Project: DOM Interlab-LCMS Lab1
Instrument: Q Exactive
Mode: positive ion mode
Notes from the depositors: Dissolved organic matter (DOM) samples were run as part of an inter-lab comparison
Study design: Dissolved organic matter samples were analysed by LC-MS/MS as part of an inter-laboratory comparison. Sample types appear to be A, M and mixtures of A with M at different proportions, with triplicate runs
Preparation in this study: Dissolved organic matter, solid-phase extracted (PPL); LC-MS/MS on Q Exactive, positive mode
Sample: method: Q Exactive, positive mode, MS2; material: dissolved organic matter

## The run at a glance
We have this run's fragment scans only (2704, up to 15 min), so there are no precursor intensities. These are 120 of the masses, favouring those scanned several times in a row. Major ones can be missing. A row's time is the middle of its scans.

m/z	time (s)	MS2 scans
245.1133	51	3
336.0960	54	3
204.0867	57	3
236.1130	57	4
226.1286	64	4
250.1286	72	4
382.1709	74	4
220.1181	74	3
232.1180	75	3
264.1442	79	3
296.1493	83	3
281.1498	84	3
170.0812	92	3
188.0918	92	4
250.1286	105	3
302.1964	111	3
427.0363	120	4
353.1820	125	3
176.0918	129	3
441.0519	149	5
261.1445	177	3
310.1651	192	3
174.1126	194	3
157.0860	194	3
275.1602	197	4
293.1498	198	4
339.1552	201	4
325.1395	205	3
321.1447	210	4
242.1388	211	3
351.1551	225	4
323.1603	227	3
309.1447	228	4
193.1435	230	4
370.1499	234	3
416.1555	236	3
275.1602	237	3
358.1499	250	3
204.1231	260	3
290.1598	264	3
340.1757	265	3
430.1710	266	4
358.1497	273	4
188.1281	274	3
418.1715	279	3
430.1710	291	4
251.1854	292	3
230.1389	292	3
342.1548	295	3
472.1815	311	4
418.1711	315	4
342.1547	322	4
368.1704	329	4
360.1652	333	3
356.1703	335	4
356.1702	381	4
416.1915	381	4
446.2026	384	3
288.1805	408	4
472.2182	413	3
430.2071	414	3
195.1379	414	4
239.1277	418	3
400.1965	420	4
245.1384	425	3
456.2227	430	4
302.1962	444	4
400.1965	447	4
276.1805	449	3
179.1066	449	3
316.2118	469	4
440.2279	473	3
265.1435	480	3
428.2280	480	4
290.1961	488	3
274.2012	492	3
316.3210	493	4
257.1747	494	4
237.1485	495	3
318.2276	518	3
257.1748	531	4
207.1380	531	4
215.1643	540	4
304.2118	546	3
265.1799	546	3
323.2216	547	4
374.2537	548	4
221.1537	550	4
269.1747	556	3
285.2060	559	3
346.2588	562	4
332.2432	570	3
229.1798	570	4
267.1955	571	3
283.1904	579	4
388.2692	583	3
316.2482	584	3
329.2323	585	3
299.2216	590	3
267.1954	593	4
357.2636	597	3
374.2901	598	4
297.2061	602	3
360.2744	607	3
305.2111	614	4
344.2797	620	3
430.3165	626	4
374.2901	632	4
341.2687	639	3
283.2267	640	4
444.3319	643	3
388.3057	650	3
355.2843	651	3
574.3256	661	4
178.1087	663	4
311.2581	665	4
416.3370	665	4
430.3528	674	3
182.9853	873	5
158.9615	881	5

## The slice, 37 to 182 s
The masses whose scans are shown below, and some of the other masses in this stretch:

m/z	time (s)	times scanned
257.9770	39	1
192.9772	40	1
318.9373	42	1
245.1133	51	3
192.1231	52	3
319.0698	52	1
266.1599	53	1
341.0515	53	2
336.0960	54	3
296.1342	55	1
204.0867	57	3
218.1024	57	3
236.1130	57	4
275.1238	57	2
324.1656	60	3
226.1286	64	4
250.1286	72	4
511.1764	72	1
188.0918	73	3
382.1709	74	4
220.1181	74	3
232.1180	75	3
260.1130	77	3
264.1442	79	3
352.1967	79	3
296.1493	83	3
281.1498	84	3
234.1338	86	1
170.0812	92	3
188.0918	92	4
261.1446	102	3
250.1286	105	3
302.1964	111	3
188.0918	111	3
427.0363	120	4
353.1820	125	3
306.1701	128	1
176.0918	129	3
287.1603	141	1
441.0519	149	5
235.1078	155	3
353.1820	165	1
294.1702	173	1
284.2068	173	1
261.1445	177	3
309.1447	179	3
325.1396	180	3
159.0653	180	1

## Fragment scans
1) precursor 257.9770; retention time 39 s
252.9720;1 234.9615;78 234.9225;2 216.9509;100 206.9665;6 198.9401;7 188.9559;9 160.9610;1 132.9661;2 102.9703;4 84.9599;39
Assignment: Likely inorganic or metal-containing ion. Confidence 0.80.

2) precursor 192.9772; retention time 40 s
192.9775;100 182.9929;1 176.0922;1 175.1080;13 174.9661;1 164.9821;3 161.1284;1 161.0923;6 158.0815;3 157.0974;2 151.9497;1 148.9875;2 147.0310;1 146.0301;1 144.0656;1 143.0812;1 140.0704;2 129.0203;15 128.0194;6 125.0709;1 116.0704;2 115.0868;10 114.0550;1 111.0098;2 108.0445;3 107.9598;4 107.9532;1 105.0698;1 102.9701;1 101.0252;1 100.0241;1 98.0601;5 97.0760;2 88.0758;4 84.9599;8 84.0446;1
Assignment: Precursor loses CO to 164.9821, CO2 to 148.9875.

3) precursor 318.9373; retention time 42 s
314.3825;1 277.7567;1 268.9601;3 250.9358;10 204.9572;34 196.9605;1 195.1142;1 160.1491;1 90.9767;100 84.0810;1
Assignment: Likely inorganic or metal-containing ion. Confidence 0.80.

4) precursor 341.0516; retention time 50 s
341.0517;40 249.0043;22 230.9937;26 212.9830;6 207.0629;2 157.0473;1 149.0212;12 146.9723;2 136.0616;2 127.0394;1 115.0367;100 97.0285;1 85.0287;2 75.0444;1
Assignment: Likely O=S(=O)(O)CC1OC(OCC(O)CO)C(O)C(O)C1O or a close isomer (C9H18O10S, [M+Na]+). Confidence 0.71.
Fragment ions: 341.0517: C9H18NaO10S+ precursor; 249.0043: C6H10NaO7S+; 115.0367: C3H8NaO3+

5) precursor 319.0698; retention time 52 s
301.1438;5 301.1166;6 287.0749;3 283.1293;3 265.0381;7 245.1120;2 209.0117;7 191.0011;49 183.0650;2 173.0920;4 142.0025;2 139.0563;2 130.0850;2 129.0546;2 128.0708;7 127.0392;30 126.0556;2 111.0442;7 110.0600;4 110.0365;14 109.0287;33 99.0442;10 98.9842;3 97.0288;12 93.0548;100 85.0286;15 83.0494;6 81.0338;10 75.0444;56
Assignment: Comes out with scan 4, and together they fit one molecule, C9H18O10S, as [M+Na]+ there and [M+H]+ here. Tentatively O=S(=O)(O)CC1OC(OCC(O)CO)C(O)C(O)C1O or a related isomer (C9H18O10S, [M+H]+). Confidence 0.51.
Fragment ions: 265.0381: C9H13O7S+; 209.0117: C6H9O6S+; 191.0011: C6H7O5S+; 127.0392: C6H7O3+; 111.0442: C6H7O2+; 110.0365: C6H6O2+•; 109.0287: C6H5O2+; 99.0442: C5H7O2+; 97.0288: C5H5O2+; 93.0548: C3H9O3+; 85.0286: C4H5O2+; 83.0494: C5H7O+; 81.0338: C5H5O+; 75.0444: C3H7O2+

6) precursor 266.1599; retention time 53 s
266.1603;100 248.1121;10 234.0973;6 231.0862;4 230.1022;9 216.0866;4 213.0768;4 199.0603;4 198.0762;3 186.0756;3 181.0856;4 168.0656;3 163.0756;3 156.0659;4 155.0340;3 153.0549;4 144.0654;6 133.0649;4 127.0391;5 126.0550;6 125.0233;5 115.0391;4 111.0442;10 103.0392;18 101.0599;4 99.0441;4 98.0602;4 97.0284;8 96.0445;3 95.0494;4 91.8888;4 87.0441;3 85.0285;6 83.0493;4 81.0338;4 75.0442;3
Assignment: Low-mass fragments fit 103.0392 C4H7O3+, 101.0599 C5H9O2+, 87.0441 C4H7O2+, 75.0442 C3H7O2+.

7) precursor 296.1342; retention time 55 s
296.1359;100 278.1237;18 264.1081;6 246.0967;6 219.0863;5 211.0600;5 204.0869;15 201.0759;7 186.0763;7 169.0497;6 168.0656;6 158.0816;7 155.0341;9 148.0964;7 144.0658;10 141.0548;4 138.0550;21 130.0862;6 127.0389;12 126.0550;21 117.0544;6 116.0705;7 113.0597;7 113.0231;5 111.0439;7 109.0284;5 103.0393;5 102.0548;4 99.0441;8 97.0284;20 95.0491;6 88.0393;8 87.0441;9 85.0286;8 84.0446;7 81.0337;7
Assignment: Ion C11H22NO8+, likely [M+H]+ of C11H21NO8; structure open. Confidence 0.86.
Fragment ions: 296.1359: C11H22NO8+ precursor; 278.1237: C11H20NO7+; 264.1081: C10H18NO7+; 246.0967: C10H16NO6+; 219.0863: C9H15O6+; 211.0600: C10H11O5+; 204.0869: C8H14NO5+; 201.0759: C9H13O5+; 186.0763: C8H12NO4+; 169.0497: C8H9O4+; 168.0656: C8H10NO3+; 158.0816: C7H12NO3+; 155.0341: C7H7O4+; 148.0964: C6H14NO3+; 144.0658: C6H10NO3+; 141.0548: C7H9O3+; 138.0550: C7H8NO2+; 130.0862: C6H12NO2+; 127.0389: C6H7O3+; 126.0550: C6H8NO2+; 117.0544: C5H9O3+; 116.0705: C5H10NO2+; 113.0597: C6H9O2+; 113.0231: C5H5O3+; 111.0439: C6H7O2+; 109.0284: C6H5O2+; 103.0393: C4H7O3+; 102.0548: C4H8NO2+; 99.0441: C5H7O2+; 97.0284: C5H5O2+; 95.0491: C6H7O+; 88.0393: C3H6NO2+; 87.0441: C4H7O2+; 85.0286: C4H5O2+; 84.0446: C4H6NO+; 81.0337: C5H5O+

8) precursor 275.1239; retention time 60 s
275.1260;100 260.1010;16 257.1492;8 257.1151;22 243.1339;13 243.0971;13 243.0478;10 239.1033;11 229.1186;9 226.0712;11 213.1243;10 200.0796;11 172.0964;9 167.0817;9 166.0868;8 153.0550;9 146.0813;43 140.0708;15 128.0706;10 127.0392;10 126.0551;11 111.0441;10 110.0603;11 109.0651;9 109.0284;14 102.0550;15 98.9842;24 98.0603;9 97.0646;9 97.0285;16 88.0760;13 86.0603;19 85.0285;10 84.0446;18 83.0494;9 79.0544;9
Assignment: Precursor loses CH4O to 243.0971, 2 H2O to 239.1033, CH2O2 to 229.1186, C5H7NO3 to 146.0813. Low-mass fragments fit 167.0817 C8H11N2O2+, 166.0868 C9H12NO2+, 153.0550 C8H9O3+, 146.0813 C6H12NO3+, 140.0708 C7H10NO2+, 128.0706 C6H10NO2+, 127.0392 C6H7O3+, 126.0551 C6H8NO2+, 111.0441 C6H7O2+, 110.0603 C6H8NO+, 109.0651 C7H9O+, 109.0284 C6H5O2+, 102.0550 C4H8NO2+, 98.0603 C5H8NO+, 97.0646 C6H9O+, 97.0285 C5H5O2+, 88.0760 C4H10NO+, 86.0603 C4H8NO+, 85.0285 C4H5O2+, 84.0446 C4H6NO+, 83.0494 C5H7O+, 79.0544 C6H7+. Often a marker: 84.0446 (glutamate or glutamine fragment); isomers are possible.

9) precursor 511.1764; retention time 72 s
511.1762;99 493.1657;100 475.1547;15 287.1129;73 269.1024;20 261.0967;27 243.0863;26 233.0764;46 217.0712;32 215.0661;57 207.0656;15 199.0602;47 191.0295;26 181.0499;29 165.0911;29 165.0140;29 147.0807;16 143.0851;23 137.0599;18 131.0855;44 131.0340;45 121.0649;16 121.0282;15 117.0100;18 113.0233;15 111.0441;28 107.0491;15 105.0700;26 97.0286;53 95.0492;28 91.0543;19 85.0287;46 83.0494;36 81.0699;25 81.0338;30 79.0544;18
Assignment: Precursor loses H2O to 493.1657, 2 H2O to 475.1547. Formula candidates: C19H31N2O14+, score 0.76; C21H36O10PS+, score 0.10. Assuming C19H31N2O14+: assigned product ions: 493.1657 C19H29N2O13+, 287.1129 C13H19O7+, 269.1024 C13H17O6+, 261.0967 C11H17O7+, 243.0863 C11H15O6+, 233.0764 C8H13N2O6+, 217.0712 C9H13O6+, 215.0661 C8H11N2O5+, 207.0656 C11H11O4+, 199.0602 C9H11O5+, 191.0295 C5H7N2O6+, 181.0499 C9H9O4+, 165.0911 C10H13O2+, 165.0140 C3H5N2O6+, 147.0807 C10H11O+, 143.0851 C11H11+, 137.0599 C8H9O2+, 131.0855 C10H11+, 131.0340 C5H7O4+, 121.0649 C8H9O+, 121.0282 C7H5O2+, 113.0233 C5H5O3+, 111.0441 C6H7O2+, 107.0491 C7H7O+, 105.0700 C8H9+, 97.0286 C5H5O2+, 95.0492 C6H7O+, 91.0543 C7H7+, 85.0287 C4H5O2+, 83.0494 C5H7O+, 81.0699 C6H9+, 81.0338 C5H5O+, 79.0544 C6H7+.

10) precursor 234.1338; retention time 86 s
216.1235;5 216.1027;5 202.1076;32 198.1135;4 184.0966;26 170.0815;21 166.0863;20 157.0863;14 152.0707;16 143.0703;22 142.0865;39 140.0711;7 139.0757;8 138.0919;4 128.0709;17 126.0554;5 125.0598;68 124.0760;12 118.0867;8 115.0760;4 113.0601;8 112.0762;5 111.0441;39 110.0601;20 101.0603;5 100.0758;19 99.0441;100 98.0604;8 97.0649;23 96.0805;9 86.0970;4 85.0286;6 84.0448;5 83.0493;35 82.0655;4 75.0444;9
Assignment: Tentatively N-(4-hydroxy-2,5-dimethoxy-6-methyloxan-3-yl)acetamide, COC1OC(C)C(OC)C(O)C1NC(C)=O or a related isomer (C10H19NO5, [M+H]+). Confidence 0.51.
Fragment ions: 216.1235: C10H18NO4+; 202.1076: C9H16NO4+; 184.0966: C9H14NO3+; 170.0815: C8H12NO3+; 166.0863: C9H12NO2+; 157.0863: C8H13O3+; 152.0707: C8H10NO2+; 143.0703: C7H11O3+; 142.0865: C7H12NO2+; 140.0711: C7H10NO2+; 139.0757: C8H11O2+; 128.0709: C6H10NO2+; 126.0554: C6H8NO2+; 125.0598: C7H9O2+; 124.0760: C7H10NO+; 118.0867: C5H12NO2+; 113.0601: C6H9O2+; 112.0762: C6H10NO+; 111.0441: C6H7O2+; 110.0601: C6H8NO+; 101.0603: C5H9O2+; 100.0758: C5H10NO+; 99.0441: C5H7O2+; 98.0604: C5H8NO+; 97.0649: C6H9O+; 96.0805: C6H10N+; 85.0286: C4H5O2+; 84.0448: C4H6NO+; 83.0493: C5H7O+; 82.0655: C5H8N+; 75.0444: C3H7O2+

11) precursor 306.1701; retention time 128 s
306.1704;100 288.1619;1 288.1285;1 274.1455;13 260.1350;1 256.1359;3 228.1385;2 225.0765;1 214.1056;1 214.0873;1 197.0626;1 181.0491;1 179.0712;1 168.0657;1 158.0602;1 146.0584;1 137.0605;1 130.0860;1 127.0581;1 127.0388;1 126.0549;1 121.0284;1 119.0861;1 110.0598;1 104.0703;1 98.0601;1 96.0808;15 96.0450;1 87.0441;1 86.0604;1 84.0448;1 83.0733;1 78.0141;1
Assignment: Ion C17H24NO4+, likely [M+H]+ of C17H23NO4; structure open. Confidence 0.76.
Fragment ions: 306.1704: C17H24NO4+ precursor; 228.1385: C15H18NO+; 181.0491: C9H9O4+; 179.0712: C10H11O3+; 168.0657: C8H10NO3+; 158.0602: C10H8NO+; 137.0605: C8H9O2+; 130.0860: C6H12NO2+; 127.0388: C6H7O3+; 126.0549: C6H8NO2+; 121.0284: C7H5O2+; 119.0861: C9H11+; 110.0598: C6H8NO+; 104.0703: C4H10NO2+; 98.0601: C5H8NO+; 96.0808: C6H10N+; 96.0450: C5H6NO+; 87.0441: C4H7O2+; 86.0604: C4H8NO+; 84.0448: C4H6NO+
Candidates for C17H23NO4 [M+H]+, with the chance of each: COC1CC=C2CCN3CCCC4(O)COC(=O)C=C4C23C1, p=0.18; something else, p=0.82

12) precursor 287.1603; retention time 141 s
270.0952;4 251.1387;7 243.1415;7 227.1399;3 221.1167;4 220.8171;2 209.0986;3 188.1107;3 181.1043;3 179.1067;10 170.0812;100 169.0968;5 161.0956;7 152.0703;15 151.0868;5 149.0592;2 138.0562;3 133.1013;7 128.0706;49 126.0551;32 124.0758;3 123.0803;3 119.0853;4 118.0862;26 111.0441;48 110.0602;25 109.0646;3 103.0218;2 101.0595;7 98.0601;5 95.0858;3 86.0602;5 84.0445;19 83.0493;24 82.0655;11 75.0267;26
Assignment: Best ion formula, uncertain: C13H23N2O5+. Confidence 0.84.
Fragment ions: 251.1387: C13H19N2O3+; 179.1067: C11H15O2+; 170.0812: C8H12NO3+; 169.0968: C8H13N2O2+; 161.0956: C11H13O+; 152.0703: C8H10NO2+; 151.0868: C8H11N2O+; 133.1013: C10H13+; 128.0706: C6H10NO2+; 126.0551: C6H8NO2+; 119.0853: C9H11+; 118.0862: C5H12NO2+; 111.0441: C6H7O2+; 110.0602: C6H8NO+; 101.0595: C5H9O2+; 98.0601: C5H8NO+; 86.0602: C4H8NO+; 84.0445: C4H6NO+; 83.0493: C5H7O+; 82.0655: C5H8N+

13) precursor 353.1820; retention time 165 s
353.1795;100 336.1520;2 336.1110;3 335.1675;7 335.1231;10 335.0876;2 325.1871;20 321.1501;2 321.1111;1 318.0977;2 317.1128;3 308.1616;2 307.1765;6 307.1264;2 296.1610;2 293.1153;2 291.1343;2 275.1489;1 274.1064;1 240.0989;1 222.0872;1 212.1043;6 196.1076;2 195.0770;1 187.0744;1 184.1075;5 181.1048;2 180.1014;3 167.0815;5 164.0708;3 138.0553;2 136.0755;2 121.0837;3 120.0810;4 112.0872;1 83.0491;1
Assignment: Precursor loses CO to 325.1871, CH3NO to 308.1616, CH2O2 to 307.1765. Low-mass fragments fit 167.0815 C8H11N2O2+, 138.0553 C7H8NO2+, 136.0755 C8H10NO+, 120.0810 C8H10N+, 112.0872 C5H10N3+, 83.0491 C5H7O+. Often a marker: 120.0810 (phenylalanine immonium); isomers are possible.

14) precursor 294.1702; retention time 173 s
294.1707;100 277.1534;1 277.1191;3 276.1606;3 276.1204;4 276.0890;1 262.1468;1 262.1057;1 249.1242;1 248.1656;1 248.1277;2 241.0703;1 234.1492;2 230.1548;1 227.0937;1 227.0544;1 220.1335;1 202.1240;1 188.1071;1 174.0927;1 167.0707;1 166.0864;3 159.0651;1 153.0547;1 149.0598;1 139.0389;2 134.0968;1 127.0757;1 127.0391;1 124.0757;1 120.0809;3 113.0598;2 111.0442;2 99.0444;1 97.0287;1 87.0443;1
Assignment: Best ion formula, uncertain: C16H24NO4+. Confidence 0.82.
Fragment ions: 294.1707: C16H24NO4+ precursor; 276.1606: C16H22NO3+; 248.1656: C15H22NO2+; 248.1277: C14H18NO3+; 234.1492: C14H20NO2+; 230.1548: C15H20NO+; 220.1335: C13H18NO2+; 188.1071: C12H14NO+; 167.0707: C9H11O3+; 166.0864: C9H12NO2+; 159.0651: C7H11O4+; 153.0547: C8H9O3+; 149.0598: C9H9O2+; 139.0389: C7H7O3+; 134.0968: C9H12N+; 127.0757: C7H11O2+; 127.0391: C6H7O3+; 124.0757: C7H10NO+; 120.0809: C8H10N+; 113.0598: C6H9O2+; 111.0442: C6H7O2+; 99.0444: C5H7O2+; 97.0287: C5H5O2+; 87.0443: C4H7O2+

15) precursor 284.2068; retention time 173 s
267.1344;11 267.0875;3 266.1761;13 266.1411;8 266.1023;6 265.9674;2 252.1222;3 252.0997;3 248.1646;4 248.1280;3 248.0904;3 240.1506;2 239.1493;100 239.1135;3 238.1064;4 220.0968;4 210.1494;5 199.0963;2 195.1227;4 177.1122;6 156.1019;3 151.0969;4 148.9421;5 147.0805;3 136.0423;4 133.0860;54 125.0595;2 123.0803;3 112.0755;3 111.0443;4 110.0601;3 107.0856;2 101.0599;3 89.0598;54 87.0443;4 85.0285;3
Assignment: Ion C12H30NO6+, likely [M+NH4]+ of C12H26O6; structure open. Confidence 0.90.
Fragment ions: 239.1493: C10H23O6+; 151.0969: C6H15O4+; 133.0860: C6H13O3+; 111.0443: C6H7O2+; 89.0598: C4H9O2+
Candidates for C12H26O6 [M+NH4]+, with the chance of each: 3,6,9,12,15-Pentaoxaheptadecan-1-ol, CCOCCOCCOCCOCCOCCO, p=0.41; something else, p=0.59

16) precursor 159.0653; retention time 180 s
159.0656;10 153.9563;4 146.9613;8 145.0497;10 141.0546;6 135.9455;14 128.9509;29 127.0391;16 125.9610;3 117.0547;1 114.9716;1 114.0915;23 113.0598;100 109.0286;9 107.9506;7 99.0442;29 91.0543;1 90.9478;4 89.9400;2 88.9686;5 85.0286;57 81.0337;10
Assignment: Precursor loses CH4O to 127.0391, CH2O2 to 113.0598, C2H4O2 to 99.0442. Low-mass fragments fit 145.0497 C6H9O4+, 141.0546 C7H9O3+, 127.0391 C6H7O3+, 113.0598 C6H9O2+, 99.0442 C5H7O2+, 85.0286 C4H5O2+, 81.0337 C5H5O+.

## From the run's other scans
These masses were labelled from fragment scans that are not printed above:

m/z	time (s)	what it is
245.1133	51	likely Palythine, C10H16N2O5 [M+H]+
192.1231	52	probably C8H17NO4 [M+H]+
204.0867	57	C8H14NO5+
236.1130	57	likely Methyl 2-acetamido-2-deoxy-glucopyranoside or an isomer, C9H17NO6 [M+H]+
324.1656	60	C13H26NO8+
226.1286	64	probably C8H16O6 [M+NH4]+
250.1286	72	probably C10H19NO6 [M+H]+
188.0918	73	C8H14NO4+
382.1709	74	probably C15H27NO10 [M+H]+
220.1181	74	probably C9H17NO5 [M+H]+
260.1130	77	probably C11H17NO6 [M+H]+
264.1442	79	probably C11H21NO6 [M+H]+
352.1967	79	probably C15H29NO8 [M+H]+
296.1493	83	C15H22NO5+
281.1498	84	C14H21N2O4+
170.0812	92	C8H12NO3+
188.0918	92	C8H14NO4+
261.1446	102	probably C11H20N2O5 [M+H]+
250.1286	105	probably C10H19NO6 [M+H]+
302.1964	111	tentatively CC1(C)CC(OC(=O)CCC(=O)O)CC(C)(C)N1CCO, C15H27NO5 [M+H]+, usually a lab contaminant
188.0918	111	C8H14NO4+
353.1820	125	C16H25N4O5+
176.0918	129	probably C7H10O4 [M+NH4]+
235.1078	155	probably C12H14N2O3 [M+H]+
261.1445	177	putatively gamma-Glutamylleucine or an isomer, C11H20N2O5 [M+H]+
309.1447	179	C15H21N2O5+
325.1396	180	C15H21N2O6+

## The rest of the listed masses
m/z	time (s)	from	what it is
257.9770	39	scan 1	probably an inorganic or metal-containing ion
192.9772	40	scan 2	unassigned
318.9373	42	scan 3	probably an inorganic or metal-containing ion
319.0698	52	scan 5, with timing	probably [M+H]+ of the molecule that gives 341.0515 (likely O=S(=O)(O)CC1OC(OCC(O)CO)C(O)C(O)C1O or an isomer)
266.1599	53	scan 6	unassigned
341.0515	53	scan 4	likely O=S(=O)(O)CC1OC(OCC(O)CO)C(O)C(O)C1O or an isomer, C9H18O10S [M+Na]+
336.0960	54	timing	probably [M+NH4]+ of the molecule that gives 341.0515 (likely O=S(=O)(O)CC1OC(OCC(O)CO)C(O)C(O)C1O or an isomer)
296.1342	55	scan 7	probably C11H21NO8 [M+H]+
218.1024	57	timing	probably [M+H-H2O]+ of the molecule that gives 236.1130 (likely Methyl 2-acetamido-2-deoxy-glucopyranoside or an isomer)
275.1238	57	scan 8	unassigned
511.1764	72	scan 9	unassigned
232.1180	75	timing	probably [M+H-H2O]+ of the molecule that gives 250.1286 (C10H19NO6)
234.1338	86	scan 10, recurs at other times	tentatively N-(4-hydroxy-2,5-dimethoxy-6-methyloxan-3-yl)acetamide or an isomer, C10H19NO5 [M+H]+ (perhaps background, or a peak's tail)
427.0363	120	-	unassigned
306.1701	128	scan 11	probably C17H23NO4 [M+H]+
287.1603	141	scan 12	tentatively C13H23N2O5+
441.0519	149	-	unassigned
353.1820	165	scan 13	unassigned
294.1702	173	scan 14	tentatively C16H24NO4+
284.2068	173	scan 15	probably C12H26O6 [M+NH4]+
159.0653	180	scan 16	unassigned

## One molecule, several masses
- At 53 s, 3 masses probably come from one molecule, likely O=S(=O)(O)CC1OC(OCC(O)CO)C(O)C(O)C1O or an isomer (C9H18O10S): 341.0515 [M+Na]+, 319.0698 [M+H]+ and 336.0960 [M+NH4]+.
- At 57 s, 2 masses probably come from one molecule, likely Methyl 2-acetamido-2-deoxy-glucopyranoside or an isomer (C9H17NO6): 236.1130 [M+H]+ and 218.1024 [M+H-H2O]+.
- At 72 s, 2 masses probably come from one molecule, C10H19NO6: 250.1286 [M+H]+ and 232.1180 [M+H-H2O]+.